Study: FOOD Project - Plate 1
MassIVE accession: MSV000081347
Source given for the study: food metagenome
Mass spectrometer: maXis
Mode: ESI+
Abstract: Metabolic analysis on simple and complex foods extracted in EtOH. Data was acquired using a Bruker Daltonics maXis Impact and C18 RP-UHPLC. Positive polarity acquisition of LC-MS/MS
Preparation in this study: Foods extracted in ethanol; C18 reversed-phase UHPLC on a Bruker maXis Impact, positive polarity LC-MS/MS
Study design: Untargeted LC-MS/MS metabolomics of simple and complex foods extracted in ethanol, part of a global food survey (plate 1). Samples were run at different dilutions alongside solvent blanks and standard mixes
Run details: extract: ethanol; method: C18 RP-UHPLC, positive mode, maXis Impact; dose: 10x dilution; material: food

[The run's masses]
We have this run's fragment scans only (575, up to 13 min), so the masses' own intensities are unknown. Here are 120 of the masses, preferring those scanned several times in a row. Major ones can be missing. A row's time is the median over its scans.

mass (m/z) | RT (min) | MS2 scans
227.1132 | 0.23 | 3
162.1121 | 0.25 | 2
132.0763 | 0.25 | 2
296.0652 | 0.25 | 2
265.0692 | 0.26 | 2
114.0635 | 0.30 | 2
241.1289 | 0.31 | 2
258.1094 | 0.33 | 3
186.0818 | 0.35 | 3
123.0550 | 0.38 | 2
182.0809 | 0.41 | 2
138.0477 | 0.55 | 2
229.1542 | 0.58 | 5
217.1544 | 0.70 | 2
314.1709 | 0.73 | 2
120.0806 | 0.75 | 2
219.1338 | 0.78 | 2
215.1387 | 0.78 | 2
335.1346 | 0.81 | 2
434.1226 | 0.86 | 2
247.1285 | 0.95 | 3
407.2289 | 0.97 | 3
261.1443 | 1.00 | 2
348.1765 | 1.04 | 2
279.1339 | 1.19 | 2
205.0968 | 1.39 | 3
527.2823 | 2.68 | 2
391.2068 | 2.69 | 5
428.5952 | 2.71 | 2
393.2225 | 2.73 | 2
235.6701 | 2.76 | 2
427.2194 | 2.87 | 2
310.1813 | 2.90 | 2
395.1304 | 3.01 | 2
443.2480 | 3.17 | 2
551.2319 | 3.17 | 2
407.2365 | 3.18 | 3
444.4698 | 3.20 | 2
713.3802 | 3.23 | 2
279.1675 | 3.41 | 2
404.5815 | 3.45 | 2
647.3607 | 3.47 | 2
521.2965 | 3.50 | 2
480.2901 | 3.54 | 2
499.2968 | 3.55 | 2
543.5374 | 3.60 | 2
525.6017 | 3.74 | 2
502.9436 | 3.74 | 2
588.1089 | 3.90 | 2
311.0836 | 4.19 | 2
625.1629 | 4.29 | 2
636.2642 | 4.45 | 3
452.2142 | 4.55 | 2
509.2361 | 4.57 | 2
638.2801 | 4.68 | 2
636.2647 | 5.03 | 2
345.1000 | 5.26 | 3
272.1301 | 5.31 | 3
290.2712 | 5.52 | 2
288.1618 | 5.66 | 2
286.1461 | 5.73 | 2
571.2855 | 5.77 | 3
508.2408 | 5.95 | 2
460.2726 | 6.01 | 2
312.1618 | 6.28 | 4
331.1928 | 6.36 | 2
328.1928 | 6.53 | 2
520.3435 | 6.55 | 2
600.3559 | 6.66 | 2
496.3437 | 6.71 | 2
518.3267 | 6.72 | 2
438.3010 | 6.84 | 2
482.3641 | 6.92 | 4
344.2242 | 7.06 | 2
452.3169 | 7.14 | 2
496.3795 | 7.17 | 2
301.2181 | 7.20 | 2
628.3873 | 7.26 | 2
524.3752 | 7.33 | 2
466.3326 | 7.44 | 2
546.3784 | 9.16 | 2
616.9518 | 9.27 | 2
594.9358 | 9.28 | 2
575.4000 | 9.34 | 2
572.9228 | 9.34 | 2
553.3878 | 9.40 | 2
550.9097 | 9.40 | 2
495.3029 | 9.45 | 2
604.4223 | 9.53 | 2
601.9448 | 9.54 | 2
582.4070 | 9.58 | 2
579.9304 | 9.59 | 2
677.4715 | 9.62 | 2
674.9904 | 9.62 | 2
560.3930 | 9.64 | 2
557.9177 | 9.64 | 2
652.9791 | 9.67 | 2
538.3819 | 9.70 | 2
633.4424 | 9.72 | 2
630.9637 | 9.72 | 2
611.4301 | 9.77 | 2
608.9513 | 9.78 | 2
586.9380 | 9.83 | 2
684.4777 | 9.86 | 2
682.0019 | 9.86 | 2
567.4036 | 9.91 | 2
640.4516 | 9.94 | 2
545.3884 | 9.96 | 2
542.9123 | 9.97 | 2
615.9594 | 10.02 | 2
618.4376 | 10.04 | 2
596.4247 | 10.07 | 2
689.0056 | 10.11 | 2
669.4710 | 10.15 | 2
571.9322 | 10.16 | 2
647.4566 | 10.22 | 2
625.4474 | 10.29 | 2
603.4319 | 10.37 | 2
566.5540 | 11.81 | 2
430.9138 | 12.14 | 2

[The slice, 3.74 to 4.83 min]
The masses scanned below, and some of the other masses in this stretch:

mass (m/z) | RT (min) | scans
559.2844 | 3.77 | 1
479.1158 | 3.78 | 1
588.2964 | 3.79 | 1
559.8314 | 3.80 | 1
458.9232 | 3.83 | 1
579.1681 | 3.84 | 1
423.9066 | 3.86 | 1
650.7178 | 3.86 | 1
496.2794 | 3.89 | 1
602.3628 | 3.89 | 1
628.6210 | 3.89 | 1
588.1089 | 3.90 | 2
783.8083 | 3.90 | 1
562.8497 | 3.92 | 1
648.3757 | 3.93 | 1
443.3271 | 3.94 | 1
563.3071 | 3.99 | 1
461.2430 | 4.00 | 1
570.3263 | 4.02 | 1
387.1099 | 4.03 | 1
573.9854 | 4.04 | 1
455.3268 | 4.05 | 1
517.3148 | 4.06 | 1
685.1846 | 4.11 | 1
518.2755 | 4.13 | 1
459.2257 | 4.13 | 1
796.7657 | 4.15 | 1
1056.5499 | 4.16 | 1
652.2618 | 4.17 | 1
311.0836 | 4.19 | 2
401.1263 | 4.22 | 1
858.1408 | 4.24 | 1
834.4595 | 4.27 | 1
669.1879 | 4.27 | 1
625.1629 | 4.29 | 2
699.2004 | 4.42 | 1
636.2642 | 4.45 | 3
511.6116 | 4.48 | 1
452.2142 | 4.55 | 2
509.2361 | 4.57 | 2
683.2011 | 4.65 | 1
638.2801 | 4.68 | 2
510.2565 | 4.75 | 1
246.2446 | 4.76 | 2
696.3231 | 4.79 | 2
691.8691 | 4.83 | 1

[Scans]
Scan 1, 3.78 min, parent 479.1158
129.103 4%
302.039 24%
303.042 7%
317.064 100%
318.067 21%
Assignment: Precursor loses C6H10O5 to 317.064. Tentative formulas, best first: C21H23N2O9S+ 0.14. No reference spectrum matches.

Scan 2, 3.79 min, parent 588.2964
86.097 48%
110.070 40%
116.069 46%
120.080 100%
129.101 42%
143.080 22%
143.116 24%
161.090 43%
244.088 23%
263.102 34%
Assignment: By mass alone: 86.097 C5H12N+. No confident formula. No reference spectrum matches.

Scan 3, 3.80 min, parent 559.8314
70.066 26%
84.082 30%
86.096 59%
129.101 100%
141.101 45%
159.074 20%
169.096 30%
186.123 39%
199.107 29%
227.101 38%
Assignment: By mass alone: 86.096 C5H12N+, 84.082 C5H10N+, 70.066 C4H8N+. No confident formula. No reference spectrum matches.

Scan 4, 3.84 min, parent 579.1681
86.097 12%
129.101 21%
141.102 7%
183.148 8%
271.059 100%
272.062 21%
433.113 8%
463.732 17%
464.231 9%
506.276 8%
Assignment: By mass alone: 86.097 C5H12N+. No confident formula. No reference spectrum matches.

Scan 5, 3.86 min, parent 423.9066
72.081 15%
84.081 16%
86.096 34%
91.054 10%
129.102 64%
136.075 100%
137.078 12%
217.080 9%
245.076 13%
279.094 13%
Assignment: By mass alone: 86.096 C5H12N+, 84.081 C5H10N+, 72.081 C4H10N+. No confident formula. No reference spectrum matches.

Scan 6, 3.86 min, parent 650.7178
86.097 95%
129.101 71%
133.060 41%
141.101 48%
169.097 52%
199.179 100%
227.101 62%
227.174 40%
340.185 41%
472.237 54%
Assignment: By mass alone: 86.097 C5H12N+. No confident formula. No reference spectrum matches.

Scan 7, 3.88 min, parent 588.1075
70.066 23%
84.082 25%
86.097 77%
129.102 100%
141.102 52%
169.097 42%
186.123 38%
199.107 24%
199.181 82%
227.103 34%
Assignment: By mass alone: 86.097 C5H12N+, 84.082 C5H10N+, 70.066 C4H8N+. No confident formula. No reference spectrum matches.

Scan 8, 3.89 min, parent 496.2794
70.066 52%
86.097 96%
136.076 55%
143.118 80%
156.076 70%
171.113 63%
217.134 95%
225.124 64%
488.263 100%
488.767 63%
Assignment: By mass alone: 86.097 C5H12N+, 70.066 C4H8N+. No confident formula. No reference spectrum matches.

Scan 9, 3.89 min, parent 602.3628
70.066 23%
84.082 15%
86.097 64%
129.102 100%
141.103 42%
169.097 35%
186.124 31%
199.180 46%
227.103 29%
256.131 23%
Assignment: By mass alone: 86.097 C5H12N+, 84.082 C5H10N+, 70.066 C4H8N+. No confident formula. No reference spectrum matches.

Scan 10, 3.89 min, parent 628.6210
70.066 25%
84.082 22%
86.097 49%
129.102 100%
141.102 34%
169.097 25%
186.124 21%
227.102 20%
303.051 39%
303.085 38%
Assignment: By mass alone: 86.097 C5H12N+, 84.082 C5H10N+, 70.066 C4H8N+. No confident formula. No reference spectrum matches.

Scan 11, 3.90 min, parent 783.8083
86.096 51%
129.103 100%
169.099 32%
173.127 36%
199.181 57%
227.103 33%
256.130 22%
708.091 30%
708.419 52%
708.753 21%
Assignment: By mass alone: 86.096 C5H12N+. No confident formula. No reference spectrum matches.

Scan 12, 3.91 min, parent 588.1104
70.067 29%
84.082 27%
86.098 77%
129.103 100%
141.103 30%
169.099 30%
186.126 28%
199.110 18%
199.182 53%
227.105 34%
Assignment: By mass alone: 86.098 C5H12N+, 84.082 C5H10N+. Tentative formulas, best first: C18H27N3O17P+ 0.14. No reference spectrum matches.

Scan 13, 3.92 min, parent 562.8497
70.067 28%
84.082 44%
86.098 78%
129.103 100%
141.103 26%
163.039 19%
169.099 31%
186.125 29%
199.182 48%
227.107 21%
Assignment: By mass alone: 86.098 C5H12N+, 84.082 C5H10N+. No confident formula. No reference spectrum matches.

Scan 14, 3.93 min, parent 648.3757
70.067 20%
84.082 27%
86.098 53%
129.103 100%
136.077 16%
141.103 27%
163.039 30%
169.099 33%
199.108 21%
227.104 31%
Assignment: By mass alone: 86.098 C5H12N+, 84.082 C5H10N+. No confident formula. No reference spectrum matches.

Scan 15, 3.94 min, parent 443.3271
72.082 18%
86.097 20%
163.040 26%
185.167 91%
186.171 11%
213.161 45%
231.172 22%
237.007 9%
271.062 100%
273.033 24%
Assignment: By mass alone: 86.097 C5H12N+, 72.082 C4H10N+. No confident formula. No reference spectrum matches.

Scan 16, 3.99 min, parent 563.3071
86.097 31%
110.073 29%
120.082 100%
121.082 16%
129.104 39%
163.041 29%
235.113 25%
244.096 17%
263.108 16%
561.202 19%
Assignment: By mass alone: 129.104 C6H13N2O+, 120.082 C8H10N+, 86.097 C5H12N+. No confident formula. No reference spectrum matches.

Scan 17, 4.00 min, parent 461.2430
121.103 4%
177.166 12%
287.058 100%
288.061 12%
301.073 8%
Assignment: Tentative formulas, best first: C23H33N4O6+ 0.19. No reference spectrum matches.

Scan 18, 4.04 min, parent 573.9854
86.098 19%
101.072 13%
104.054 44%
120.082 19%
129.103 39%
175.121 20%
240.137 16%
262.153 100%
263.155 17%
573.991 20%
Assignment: By mass alone: 120.082 C8H10N+, 101.072 C4H9N2O+, 86.098 C5H12N+. No confident formula. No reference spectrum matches.

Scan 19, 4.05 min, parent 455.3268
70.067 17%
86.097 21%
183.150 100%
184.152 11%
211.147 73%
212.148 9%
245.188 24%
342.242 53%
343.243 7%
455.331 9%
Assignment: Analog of diprotin A (CCC(C)C(N)C(=O)N1CCCC1C(=O)NC(C(=O)O)C(C)CC); mass difference +113.0841, +C6H11NO. So [M+H]+ of C23H42N4O5. The formula is firmer than the structure.
Fragment ions:
- 86.097 C5H12N+
- 183.150 C10H19N2O+
- 211.147 C11H19N2O2+
- 245.188 C12H25N2O3+
- 343.243 C21H31N2O2+

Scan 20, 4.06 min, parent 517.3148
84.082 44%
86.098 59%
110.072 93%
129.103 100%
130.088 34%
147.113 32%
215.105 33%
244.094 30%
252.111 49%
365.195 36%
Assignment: By mass alone: 147.113 C6H15N2O2+, 130.088 C6H12NO2+, 86.098 C5H12N+, 84.082 C5H10N+. Tentative formulas, best first: C25H45N2O9+ 0.09. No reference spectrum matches.

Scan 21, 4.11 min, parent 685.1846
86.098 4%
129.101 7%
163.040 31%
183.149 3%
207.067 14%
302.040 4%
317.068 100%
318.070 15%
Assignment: Composition C33H33O16+; not identified further.
Fragment ions:
- 163.040 C9H7O3+
- 207.067 C11H11O4+
- 317.068 C16H13O7+

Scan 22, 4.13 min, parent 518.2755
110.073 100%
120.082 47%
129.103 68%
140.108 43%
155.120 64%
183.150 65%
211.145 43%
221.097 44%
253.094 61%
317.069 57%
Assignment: By mass alone: 120.082 C8H10N+. No confident formula. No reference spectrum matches.

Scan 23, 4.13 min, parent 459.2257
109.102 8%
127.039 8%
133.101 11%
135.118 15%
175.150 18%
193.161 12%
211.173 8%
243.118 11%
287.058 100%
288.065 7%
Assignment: Composition C22H35O10+; not identified further. This scan alone may not settle the call. Some main peaks are unassigned, so the spectrum may be mixed.

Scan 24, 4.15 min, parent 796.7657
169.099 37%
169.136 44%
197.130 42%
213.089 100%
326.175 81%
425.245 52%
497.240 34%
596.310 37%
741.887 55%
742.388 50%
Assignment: No confident formula. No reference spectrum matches.

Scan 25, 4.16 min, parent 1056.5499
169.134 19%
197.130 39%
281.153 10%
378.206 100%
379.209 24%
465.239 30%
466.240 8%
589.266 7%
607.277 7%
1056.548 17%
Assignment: [M+Na]+ of C50H83NO21; a weak lead is Tomatine, CC1CCC2(NC1)OC1CC3C4CCC5CC(OC6OC(CO)C(OC7OC(CO)C(O)C(OC8OCC(O)C(O)C8O)C7OC7OC(CO)C(O)C(O)C7O)C(O)C6O)CCC5(C)C4CCC3(C)C1C2C or something close to it. Another ion of the same compound would help confirm this.
Fragment ions:
- 281.153 C17H22NaO2+
- 1056.548 precursor

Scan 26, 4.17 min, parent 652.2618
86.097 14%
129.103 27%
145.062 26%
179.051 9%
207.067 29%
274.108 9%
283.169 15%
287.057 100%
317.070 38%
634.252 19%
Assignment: Precursor loses H2O to 634.252. By mass alone: 86.097 C5H12N+. No confident formula. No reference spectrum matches.

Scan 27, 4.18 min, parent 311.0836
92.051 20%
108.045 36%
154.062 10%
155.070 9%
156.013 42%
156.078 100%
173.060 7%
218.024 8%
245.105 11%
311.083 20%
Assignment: [M+H]+ of C12H14N4O4S, probably Sulfadimethoxine, COc1cc(NS(=O)(=O)c2ccc(N)cc2)nc(OC)n1.
Fragment ions:
- 92.051 C6H6N+ from *c1ccc(N)cc1
- 108.045 C6H6NO+
- 154.062 C6H8N3O2+ from *Nc1cc(OC)nc(OC)n1
- 156.013 C6H6NO2S+ from *S(=O)(=O)c1ccc(N)cc1
- 156.078 C6H10N3O2+ from *Nc1cc(OC)nc(OC)n1
- 218.024 C6H8N3O4S+ from *S(=O)(=O)Nc1cc(OC)nc(OC)n1
- 245.105 C12H13N4O2+ (H2O2S lost)
- 311.083 precursor
Candidates for C12H14N4O4S [M+H]+, with the chance of each:
- Sulfadimethoxine, COc1cc(NS(=O)(=O)c2ccc(N)cc2)nc(OC)n1 (0.79)
- sulphamoprine, COc1cc(OC)nc(NS(=O)(=O)c2ccc(N)cc2)n1 (0.09)
- Sulfadoxine, COc1ncnc(NS(=O)(=O)c2ccc(N)cc2)c1OC (0.05)
- none of these (0.07)

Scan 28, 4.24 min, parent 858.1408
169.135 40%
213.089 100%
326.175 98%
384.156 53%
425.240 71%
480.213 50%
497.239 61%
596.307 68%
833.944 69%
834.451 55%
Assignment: No confident formula. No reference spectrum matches.

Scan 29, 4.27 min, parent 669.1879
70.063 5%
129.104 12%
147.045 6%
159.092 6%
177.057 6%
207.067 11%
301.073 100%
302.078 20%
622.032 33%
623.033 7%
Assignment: By mass alone: 159.092 C10H11N2+. No confident formula. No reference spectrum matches.

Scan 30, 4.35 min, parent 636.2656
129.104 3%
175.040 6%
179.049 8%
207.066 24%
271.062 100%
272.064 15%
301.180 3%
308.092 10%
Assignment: Tentative formulas, best first: C26H42N3O15+ 0.09. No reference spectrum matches.

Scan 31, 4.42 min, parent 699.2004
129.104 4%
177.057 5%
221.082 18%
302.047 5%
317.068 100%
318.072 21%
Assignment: Composition C34H35O16+; not identified further.
Fragment ions:
- 177.057 C10H9O3+
- 221.082 C12H13O4+
- 317.068 C16H13O7+

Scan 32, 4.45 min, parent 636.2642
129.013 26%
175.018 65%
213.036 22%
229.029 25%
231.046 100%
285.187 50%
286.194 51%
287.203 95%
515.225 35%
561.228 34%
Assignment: Precursor loses C2H5NO2 to 561.228. Tentative formulas, best first: C30H42N3O10S+ 0.11. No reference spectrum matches.

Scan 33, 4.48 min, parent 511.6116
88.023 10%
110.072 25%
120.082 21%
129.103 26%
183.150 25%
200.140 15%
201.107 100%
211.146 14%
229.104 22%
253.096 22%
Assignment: By mass alone: 120.082 C8H10N+. No confident formula. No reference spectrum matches.

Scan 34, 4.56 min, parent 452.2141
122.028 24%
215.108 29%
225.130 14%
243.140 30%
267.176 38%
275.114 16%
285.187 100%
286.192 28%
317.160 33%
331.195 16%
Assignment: Likely formula C23H33NO6S ([M+H]+, ion C23H34NO6S+).
Fragment ions:
- 122.028 C3H8NO2S+
- 215.108 C14H15O2+
- 225.130 C16H17O+
- 243.140 C16H19O2+
- 267.176 C19H23O+ (C4H11NO5S lost)
- 285.187 C19H25O2+ (C4H9NO4S lost)
- 317.160 C19H25O2S+ (C4H9NO4 lost)
- 331.195 C17H31O4S+ (C6H3NO2 lost)

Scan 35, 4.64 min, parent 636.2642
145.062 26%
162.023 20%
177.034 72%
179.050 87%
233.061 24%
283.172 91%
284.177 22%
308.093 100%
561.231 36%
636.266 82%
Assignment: Best ion formula, uncertain: C30H42N3O10S+.
Fragment ions:
- 145.062 C5H9N2O3+
- 162.023 C5H8NO3S+
- 561.231 C28H37N2O8S+ (C2H5NO2 lost)
- 636.266 precursor

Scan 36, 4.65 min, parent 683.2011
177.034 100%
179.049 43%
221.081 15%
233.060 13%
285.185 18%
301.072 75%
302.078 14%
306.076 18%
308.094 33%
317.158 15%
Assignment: Tentative formulas, best first: C38H32N2NaO9+ 0.19. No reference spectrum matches.

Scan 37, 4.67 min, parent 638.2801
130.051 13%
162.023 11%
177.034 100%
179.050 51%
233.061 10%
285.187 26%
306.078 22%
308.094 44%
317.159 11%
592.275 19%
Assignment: Precursor loses CH2O2 to 592.275. By mass alone: 130.051 C5H8NO3+. Tentative formulas, best first: C26H44N3O15+ 0.29. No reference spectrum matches.

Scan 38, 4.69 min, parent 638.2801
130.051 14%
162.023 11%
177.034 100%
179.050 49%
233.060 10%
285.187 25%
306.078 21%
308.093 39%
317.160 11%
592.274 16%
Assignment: Precursor loses CH2O2 to 592.274. By mass alone: 130.051 C5H8NO3+. Tentative formulas, best first: C26H44N3O15+ 0.30. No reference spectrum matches.

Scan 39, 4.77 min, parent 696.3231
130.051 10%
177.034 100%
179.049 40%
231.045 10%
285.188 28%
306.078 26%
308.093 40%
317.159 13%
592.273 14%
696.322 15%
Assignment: Likely formula C33H49N3O11S ([M+H]+, ion C33H50N3O11S+).
Fragment ions:
- 130.051 C5H8NO3+
- 696.322 precursor

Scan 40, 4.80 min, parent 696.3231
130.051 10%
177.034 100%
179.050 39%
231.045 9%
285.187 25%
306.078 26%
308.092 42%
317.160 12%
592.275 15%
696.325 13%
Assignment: Likely formula C33H49N3O11S ([M+H]+, ion C33H50N3O11S+).
Fragment ions:
- 130.051 C5H8NO3+
- 696.325 precursor

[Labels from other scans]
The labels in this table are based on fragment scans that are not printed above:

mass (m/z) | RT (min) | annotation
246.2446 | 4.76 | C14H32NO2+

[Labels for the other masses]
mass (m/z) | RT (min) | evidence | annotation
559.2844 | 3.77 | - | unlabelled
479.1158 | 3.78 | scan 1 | unlabelled
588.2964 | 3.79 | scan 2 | unlabelled
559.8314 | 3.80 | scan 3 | unlabelled
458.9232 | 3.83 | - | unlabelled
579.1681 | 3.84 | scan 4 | unlabelled
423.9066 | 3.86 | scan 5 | unlabelled
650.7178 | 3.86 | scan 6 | unlabelled
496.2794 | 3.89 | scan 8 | unlabelled
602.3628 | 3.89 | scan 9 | unlabelled
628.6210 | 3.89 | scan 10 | unlabelled
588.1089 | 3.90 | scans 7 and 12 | unlabelled
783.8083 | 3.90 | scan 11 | unlabelled
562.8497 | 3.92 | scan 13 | unlabelled
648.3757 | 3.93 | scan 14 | unlabelled
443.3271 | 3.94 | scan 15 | unlabelled
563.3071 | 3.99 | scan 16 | unlabelled
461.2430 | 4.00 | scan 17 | unlabelled
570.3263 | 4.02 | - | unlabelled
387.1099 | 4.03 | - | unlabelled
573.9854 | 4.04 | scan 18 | unlabelled
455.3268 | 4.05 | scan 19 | probably C23H42N4O5 [M+H]+
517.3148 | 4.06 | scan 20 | unlabelled
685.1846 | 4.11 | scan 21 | C33H33O16+
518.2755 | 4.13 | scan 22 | unlabelled
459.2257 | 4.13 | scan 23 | probably C22H35O10+ (the spectrum may be mixed)
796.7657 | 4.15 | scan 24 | unlabelled
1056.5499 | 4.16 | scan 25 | tentatively Tomatine or an isomer, C50H83NO21 [M+Na]+
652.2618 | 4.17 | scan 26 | unlabelled
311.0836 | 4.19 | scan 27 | likely Sulfadimethoxine, C12H14N4O4S [M+H]+, often an added standard
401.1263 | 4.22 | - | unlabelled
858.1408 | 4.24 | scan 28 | unlabelled
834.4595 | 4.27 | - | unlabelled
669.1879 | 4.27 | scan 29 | unlabelled
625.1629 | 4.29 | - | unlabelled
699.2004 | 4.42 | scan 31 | C34H35O16+
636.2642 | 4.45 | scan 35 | tentatively C30H42N3O10S+
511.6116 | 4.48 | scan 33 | unlabelled
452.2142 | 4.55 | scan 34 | probably C23H33NO6S [M+H]+
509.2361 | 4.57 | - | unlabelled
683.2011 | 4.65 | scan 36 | unlabelled
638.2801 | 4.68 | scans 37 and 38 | unlabelled
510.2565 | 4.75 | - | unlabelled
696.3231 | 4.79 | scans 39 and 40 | probably C33H49N3O11S [M+H]+
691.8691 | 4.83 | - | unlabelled